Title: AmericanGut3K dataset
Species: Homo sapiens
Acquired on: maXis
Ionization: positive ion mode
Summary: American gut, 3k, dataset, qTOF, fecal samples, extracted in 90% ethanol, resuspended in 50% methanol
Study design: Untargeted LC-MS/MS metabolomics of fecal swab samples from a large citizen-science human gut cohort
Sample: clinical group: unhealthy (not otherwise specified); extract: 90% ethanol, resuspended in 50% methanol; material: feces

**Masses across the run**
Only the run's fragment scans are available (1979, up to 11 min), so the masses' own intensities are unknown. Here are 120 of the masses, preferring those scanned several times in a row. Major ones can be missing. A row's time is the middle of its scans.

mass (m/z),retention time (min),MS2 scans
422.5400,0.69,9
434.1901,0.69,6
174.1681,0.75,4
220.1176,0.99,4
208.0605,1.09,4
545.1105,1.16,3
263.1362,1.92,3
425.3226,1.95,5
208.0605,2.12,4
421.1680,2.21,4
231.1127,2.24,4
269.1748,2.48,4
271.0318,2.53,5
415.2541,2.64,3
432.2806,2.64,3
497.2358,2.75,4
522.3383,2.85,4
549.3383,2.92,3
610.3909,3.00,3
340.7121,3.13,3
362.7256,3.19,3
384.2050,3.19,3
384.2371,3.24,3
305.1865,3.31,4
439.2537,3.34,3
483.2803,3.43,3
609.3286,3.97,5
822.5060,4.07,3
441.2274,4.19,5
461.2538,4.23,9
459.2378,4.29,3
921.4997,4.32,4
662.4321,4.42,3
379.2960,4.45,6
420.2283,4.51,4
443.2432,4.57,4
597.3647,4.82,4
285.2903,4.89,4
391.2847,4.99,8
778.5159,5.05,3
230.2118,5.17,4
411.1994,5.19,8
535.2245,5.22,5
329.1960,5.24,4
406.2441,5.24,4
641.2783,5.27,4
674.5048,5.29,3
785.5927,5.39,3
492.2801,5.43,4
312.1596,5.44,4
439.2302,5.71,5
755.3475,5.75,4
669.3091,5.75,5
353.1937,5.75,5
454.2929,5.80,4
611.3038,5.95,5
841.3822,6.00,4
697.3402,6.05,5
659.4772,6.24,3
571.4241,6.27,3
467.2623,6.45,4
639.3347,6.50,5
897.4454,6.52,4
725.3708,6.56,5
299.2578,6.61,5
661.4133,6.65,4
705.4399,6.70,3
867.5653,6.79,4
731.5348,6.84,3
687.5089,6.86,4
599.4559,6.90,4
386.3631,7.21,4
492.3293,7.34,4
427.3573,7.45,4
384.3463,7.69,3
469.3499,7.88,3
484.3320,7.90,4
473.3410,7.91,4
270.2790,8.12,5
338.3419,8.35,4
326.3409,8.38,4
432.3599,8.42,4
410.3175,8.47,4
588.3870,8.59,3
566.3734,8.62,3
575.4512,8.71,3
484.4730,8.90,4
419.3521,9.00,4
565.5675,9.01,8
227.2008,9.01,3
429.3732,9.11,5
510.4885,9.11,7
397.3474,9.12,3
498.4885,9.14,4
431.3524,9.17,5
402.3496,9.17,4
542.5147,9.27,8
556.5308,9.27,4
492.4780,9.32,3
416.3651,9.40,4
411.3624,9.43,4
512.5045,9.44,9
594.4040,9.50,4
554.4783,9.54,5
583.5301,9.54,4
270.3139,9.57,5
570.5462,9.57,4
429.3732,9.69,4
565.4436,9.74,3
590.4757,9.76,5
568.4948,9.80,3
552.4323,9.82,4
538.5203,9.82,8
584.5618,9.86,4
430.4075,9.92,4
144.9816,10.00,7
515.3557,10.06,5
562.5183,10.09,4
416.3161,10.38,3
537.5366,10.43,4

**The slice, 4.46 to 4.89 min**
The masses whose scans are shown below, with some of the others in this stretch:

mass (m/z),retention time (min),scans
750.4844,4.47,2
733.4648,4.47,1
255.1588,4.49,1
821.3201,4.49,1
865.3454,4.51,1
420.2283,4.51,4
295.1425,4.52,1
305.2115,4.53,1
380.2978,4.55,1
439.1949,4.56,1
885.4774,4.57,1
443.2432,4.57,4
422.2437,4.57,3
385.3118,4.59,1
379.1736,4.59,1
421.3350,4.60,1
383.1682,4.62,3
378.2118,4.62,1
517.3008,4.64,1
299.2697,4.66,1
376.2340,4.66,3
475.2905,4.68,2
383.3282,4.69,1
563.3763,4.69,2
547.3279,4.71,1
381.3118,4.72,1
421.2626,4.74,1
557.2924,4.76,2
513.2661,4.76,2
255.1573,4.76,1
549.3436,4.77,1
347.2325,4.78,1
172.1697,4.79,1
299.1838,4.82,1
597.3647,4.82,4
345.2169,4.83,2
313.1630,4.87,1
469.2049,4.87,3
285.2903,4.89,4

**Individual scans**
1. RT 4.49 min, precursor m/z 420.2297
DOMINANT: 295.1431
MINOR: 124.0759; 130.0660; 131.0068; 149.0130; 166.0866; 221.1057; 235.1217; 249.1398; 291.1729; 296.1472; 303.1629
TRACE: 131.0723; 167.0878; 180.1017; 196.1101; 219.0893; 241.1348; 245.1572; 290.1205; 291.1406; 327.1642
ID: Tentative composition C25H30N3O3+.
Annotated peaks: m/z 124.0759 C7H10NO+; m/z 130.0660 C9H8N+; m/z 166.0866 C9H12NO2+; m/z 180.1017 C10H14NO2+; m/z 295.1431 C18H19N2O2+ loss of C7H11NO

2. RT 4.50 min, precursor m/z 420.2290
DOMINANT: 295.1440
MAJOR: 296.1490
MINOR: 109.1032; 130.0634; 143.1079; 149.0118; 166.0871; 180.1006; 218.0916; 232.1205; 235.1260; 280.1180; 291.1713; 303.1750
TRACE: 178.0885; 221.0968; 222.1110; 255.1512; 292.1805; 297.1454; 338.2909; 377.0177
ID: Tentative composition C25H30N3O3+. A better scan would help confirm this.
Annotated peaks: m/z 166.0871 C9H12NO2+; m/z 218.0916 C11H12N3O2+; m/z 295.1440 C18H19N2O2+ loss of C7H11NO; m/z 303.1750 C22H23O+ loss of C3H7N3O2

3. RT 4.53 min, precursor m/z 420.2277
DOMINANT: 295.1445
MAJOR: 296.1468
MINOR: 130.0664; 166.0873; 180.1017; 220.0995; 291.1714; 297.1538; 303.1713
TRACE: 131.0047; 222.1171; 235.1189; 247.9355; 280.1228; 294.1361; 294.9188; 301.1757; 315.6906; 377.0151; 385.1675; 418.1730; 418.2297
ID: Tentative composition C25H30N3O3+. A better scan would help confirm this.
Annotated peaks: m/z 180.1017 C10H14NO2+; m/z 295.1445 C18H19N2O2+ loss of C7H11NO; m/z 303.1713 C17H23N2O3+ loss of C8H7N

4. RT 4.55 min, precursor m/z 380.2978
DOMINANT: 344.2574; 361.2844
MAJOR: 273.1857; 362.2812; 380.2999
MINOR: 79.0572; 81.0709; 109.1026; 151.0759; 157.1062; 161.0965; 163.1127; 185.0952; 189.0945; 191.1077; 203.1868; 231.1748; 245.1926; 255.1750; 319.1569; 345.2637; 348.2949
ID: Tentative composition C22H39N2O3+. What was isolated is the M+1 isotope of that ion.

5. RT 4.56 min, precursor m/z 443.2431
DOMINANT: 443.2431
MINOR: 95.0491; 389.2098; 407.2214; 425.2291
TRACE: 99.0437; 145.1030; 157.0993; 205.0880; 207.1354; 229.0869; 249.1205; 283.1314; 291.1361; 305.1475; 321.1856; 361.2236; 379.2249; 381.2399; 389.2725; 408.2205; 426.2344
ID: Ion formula C26H35O6+; adduct and structure open.

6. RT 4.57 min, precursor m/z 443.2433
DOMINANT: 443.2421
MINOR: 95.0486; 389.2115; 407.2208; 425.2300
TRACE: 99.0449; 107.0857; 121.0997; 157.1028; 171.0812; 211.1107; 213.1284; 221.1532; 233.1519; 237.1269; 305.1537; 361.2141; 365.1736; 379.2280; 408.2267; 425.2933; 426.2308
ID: Likely formula C26H34O6 ([M+H]+, ion C26H35O6+).
Annotated peaks: m/z 95.0486 C6H7O+; m/z 99.0449 C5H7O2+; m/z 107.0857 C8H11+; m/z 171.0812 C12H11O+; m/z 211.1107 C15H15O+; m/z 221.1532 C14H21O2+; m/z 237.1269 C17H17O+; m/z 365.1736 C23H25O4+; m/z 379.2280 C25H31O3+ loss of CH2O2 + H2O; m/z 389.2115 C26H29O3+ loss of 3 H2O; m/z 407.2208 C26H31O4+ loss of 2 H2O; m/z 443.2421 C26H35O6+ precursor

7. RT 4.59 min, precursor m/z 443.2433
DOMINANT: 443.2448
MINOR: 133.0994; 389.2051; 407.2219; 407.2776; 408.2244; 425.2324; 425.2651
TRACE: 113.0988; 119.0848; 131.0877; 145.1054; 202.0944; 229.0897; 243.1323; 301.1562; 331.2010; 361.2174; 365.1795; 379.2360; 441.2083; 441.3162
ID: Tentative composition C26H35O6+.

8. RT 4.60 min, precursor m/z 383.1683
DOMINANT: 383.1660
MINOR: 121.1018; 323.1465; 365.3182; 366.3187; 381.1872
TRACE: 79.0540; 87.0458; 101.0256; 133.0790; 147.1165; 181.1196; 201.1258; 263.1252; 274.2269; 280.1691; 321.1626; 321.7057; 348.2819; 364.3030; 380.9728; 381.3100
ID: Tentative composition C17H28NaO8+. A better scan would help confirm this.

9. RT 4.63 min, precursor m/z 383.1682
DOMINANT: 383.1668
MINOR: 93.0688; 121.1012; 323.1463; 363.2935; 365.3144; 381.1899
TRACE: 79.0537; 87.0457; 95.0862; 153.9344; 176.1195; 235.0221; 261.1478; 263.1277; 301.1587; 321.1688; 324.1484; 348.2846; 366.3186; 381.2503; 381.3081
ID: Tentative composition C17H28NaO8+. A better scan would help confirm this.

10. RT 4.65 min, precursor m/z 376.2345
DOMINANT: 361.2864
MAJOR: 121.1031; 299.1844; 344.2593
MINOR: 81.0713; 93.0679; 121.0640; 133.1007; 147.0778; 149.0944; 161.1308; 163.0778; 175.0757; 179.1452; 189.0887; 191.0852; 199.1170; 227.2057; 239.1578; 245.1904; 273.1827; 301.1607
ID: Ion formula C18H34NO7+; adduct and structure open. A better scan would help confirm this. Some main peaks are unassigned, so the spectrum may be mixed.

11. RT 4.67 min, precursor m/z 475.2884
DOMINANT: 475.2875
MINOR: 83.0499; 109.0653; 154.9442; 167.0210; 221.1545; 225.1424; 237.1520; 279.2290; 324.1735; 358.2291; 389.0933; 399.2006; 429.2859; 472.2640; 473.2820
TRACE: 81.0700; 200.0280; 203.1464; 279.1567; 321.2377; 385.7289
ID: Tentative composition C28H43O4S+. A better scan would help confirm this.

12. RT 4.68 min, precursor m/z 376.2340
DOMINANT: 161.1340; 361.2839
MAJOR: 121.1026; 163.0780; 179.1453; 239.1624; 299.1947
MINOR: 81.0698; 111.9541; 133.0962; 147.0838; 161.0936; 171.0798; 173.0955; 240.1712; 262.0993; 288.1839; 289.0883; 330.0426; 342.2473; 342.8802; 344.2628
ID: Ion formula C18H34NO7+; adduct and structure open. A better scan would help confirm this. Some main peaks are unassigned, so the spectrum may be mixed.

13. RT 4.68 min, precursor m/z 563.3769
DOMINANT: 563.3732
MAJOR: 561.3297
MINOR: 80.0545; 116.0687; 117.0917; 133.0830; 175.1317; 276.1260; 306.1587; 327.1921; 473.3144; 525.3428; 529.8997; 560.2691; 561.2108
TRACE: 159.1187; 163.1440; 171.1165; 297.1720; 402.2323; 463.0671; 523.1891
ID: Ion formula C27H56NaO10+; adduct and structure open. This ion alone may not settle the call.

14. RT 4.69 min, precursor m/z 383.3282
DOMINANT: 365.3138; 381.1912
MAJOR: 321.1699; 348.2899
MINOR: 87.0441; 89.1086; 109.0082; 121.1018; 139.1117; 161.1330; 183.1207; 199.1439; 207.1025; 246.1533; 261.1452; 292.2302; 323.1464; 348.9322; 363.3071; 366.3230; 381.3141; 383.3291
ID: Tentative composition C22H43N2O3+. A better scan would help confirm this.

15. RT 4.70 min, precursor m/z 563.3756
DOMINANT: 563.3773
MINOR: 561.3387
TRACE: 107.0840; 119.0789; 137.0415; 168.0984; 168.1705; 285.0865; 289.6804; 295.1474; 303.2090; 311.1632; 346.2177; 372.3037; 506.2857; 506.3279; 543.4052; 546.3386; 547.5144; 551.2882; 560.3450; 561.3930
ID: Ion formula C27H56NaO10+; adduct and structure open. This ion alone may not settle the call.

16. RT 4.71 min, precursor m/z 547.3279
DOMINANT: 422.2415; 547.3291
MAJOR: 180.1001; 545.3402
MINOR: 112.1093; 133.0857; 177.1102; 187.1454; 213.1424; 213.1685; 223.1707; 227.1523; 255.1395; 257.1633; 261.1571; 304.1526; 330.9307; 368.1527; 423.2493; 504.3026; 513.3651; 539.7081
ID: Tentative composition C32H43N4O4+. A better scan would help confirm this.

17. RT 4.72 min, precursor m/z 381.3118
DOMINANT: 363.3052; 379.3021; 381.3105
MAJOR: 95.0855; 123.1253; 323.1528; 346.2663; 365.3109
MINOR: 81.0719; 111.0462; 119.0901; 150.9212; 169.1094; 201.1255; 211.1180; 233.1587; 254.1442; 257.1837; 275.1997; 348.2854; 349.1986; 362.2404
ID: Tentative composition C22H41N2O3+. A better scan would help confirm this.

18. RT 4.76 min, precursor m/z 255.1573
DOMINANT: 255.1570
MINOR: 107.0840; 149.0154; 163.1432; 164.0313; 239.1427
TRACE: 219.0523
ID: Tentative composition C12H24NaO4+. A better scan would help confirm this.

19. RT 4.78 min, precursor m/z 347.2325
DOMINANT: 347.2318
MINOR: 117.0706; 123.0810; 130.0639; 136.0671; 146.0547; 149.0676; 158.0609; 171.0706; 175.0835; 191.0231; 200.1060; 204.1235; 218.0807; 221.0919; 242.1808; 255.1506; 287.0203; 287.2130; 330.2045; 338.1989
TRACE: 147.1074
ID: Tentative composition C20H31N2O3+.

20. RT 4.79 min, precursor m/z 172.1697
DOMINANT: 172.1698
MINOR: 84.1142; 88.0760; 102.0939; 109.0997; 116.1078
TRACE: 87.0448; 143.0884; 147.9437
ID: Ion formula C10H22NO+; adduct and structure open. A better scan would help confirm this.

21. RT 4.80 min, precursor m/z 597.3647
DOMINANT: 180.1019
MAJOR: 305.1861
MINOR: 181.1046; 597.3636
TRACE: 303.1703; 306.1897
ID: Likely Stercobilinogen, CCC1C(=O)NC(Cc2[nH]c(Cc3[nH]c(CC4NC(=O)C(C)C4CC)c(C)c3CCC(=O)O)c(CCC(=O)O)c2C)C1C (C33H48N4O6, [M+H]+).
Annotated peaks: m/z 180.1019 C10H14NO2+; m/z 303.1703 C17H23N2O3+; m/z 305.1861 C17H25N2O3+; m/z 597.3636 C33H49N4O6+ precursor
Ranked candidates for C33H48N4O6 [M+H]+: Stercobilinogen, CCC1C(=O)NC(Cc2[nH]c(Cc3[nH]c(CC4NC(=O)C(C)C4CC)c(C)c3CCC(=O)O)c(CCC(=O)O)c2C)C1C, p=72%; not listed, p=28%

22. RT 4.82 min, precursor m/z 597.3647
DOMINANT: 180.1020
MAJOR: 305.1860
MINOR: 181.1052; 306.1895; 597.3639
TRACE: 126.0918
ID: Likely Stercobilinogen, CCC1C(=O)NC(Cc2[nH]c(Cc3[nH]c(CC4NC(=O)C(C)C4CC)c(C)c3CCC(=O)O)c(CCC(=O)O)c2C)C1C (C33H48N4O6, [M+H]+).
Annotated peaks: m/z 180.1020 C10H14NO2+; m/z 305.1860 C17H25N2O3+; m/z 597.3639 C33H49N4O6+ precursor
Ranked candidates for C33H48N4O6 [M+H]+: Stercobilinogen, CCC1C(=O)NC(Cc2[nH]c(Cc3[nH]c(CC4NC(=O)C(C)C4CC)c(C)c3CCC(=O)O)c(CCC(=O)O)c2C)C1C, p=72%; not listed, p=28%

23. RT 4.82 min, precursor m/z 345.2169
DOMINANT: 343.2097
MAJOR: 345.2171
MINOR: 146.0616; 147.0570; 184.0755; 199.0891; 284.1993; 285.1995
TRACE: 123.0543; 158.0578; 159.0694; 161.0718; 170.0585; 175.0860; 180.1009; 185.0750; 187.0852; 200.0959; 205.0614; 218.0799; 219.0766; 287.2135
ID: Tentative composition C20H29N2O3+. A better scan would help confirm this. Some main peaks are unassigned, so the spectrum may be mixed.

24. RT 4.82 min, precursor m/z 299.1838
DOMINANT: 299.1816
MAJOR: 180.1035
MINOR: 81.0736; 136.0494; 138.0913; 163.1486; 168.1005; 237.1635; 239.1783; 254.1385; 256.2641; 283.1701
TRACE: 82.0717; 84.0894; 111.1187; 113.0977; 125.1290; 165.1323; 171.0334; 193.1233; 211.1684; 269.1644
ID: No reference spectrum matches. No formula scored well. Low-mass fragments fit 163.1486 C12H19+, 138.0913 C8H12NO+.

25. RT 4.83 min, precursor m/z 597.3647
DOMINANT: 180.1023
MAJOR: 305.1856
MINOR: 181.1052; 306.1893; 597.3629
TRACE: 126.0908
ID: Likely Stercobilinogen, CCC1C(=O)NC(Cc2[nH]c(Cc3[nH]c(CC4NC(=O)C(C)C4CC)c(C)c3CCC(=O)O)c(CCC(=O)O)c2C)C1C (C33H48N4O6, [M+H]+). Likely class: Tetrapyrroles and derivatives.
Annotated peaks: m/z 180.1023 C10H14NO2+; m/z 305.1856 C17H25N2O3+; m/z 597.3629 C33H49N4O6+ precursor
Ranked candidates for C33H48N4O6 [M+H]+: Stercobilinogen, CCC1C(=O)NC(Cc2[nH]c(Cc3[nH]c(CC4NC(=O)C(C)C4CC)c(C)c3CCC(=O)O)c(CCC(=O)O)c2C)C1C, p=72%; not listed, p=28%

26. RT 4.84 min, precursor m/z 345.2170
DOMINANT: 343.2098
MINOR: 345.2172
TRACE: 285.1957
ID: Tentative composition C20H29N2O3+. A better scan would help confirm this. Some main peaks are unassigned, so the spectrum may be mixed.

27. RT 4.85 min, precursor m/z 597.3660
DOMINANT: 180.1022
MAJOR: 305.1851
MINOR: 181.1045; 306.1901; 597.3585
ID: Likely Stercobilinogen, CCC1C(=O)NC(Cc2[nH]c(Cc3[nH]c(CC4NC(=O)C(C)C4CC)c(C)c3CCC(=O)O)c(CCC(=O)O)c2C)C1C (C33H48N4O6, [M+H]+).
Annotated peaks: m/z 180.1022 C10H14NO2+; m/z 305.1851 C17H25N2O3+; m/z 597.3585 C33H49N4O6+ precursor
Ranked candidates for C33H48N4O6 [M+H]+: Stercobilinogen, CCC1C(=O)NC(Cc2[nH]c(Cc3[nH]c(CC4NC(=O)C(C)C4CC)c(C)c3CCC(=O)O)c(CCC(=O)O)c2C)C1C, p=72%; not listed, p=28%

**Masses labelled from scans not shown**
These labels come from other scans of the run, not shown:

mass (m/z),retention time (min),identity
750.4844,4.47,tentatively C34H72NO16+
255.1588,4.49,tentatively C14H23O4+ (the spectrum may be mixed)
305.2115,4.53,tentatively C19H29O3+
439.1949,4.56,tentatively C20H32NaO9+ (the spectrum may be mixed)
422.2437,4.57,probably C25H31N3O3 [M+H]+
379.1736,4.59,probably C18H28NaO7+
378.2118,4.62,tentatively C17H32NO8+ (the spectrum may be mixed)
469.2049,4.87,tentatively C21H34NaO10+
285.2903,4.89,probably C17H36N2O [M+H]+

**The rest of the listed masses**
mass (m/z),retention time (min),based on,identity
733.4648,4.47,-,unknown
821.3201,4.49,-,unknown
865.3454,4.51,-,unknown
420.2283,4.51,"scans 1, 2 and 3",tentatively C25H30N3O3+
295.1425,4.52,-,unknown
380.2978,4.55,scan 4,perhaps an isotope peak of C22H39N2O3+
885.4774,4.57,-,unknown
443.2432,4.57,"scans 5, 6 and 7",probably C26H34O6 [M+H]+
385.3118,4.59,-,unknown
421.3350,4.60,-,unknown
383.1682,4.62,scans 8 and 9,tentatively C17H28NaO8+
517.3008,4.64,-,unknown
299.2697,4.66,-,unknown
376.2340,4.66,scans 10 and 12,probably C18H34NO7+ (the spectrum may be mixed)
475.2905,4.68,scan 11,tentatively C28H43O4S+
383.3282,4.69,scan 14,tentatively C22H43N2O3+
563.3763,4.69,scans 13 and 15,probably C27H56NaO10+
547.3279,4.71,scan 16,tentatively C32H43N4O4+
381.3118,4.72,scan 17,tentatively C22H41N2O3+
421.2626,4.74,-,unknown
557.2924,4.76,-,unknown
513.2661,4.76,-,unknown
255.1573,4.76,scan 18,tentatively C12H24NaO4+
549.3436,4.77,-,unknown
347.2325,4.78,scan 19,tentatively C20H31N2O3+
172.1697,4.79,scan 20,probably C10H22NO+
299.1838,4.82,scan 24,unknown
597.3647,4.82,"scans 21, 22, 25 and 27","likely Stercobilinogen, C33H48N4O6 [M+H]+"
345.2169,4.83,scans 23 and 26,tentatively C20H29N2O3+ (the spectrum may be mixed)
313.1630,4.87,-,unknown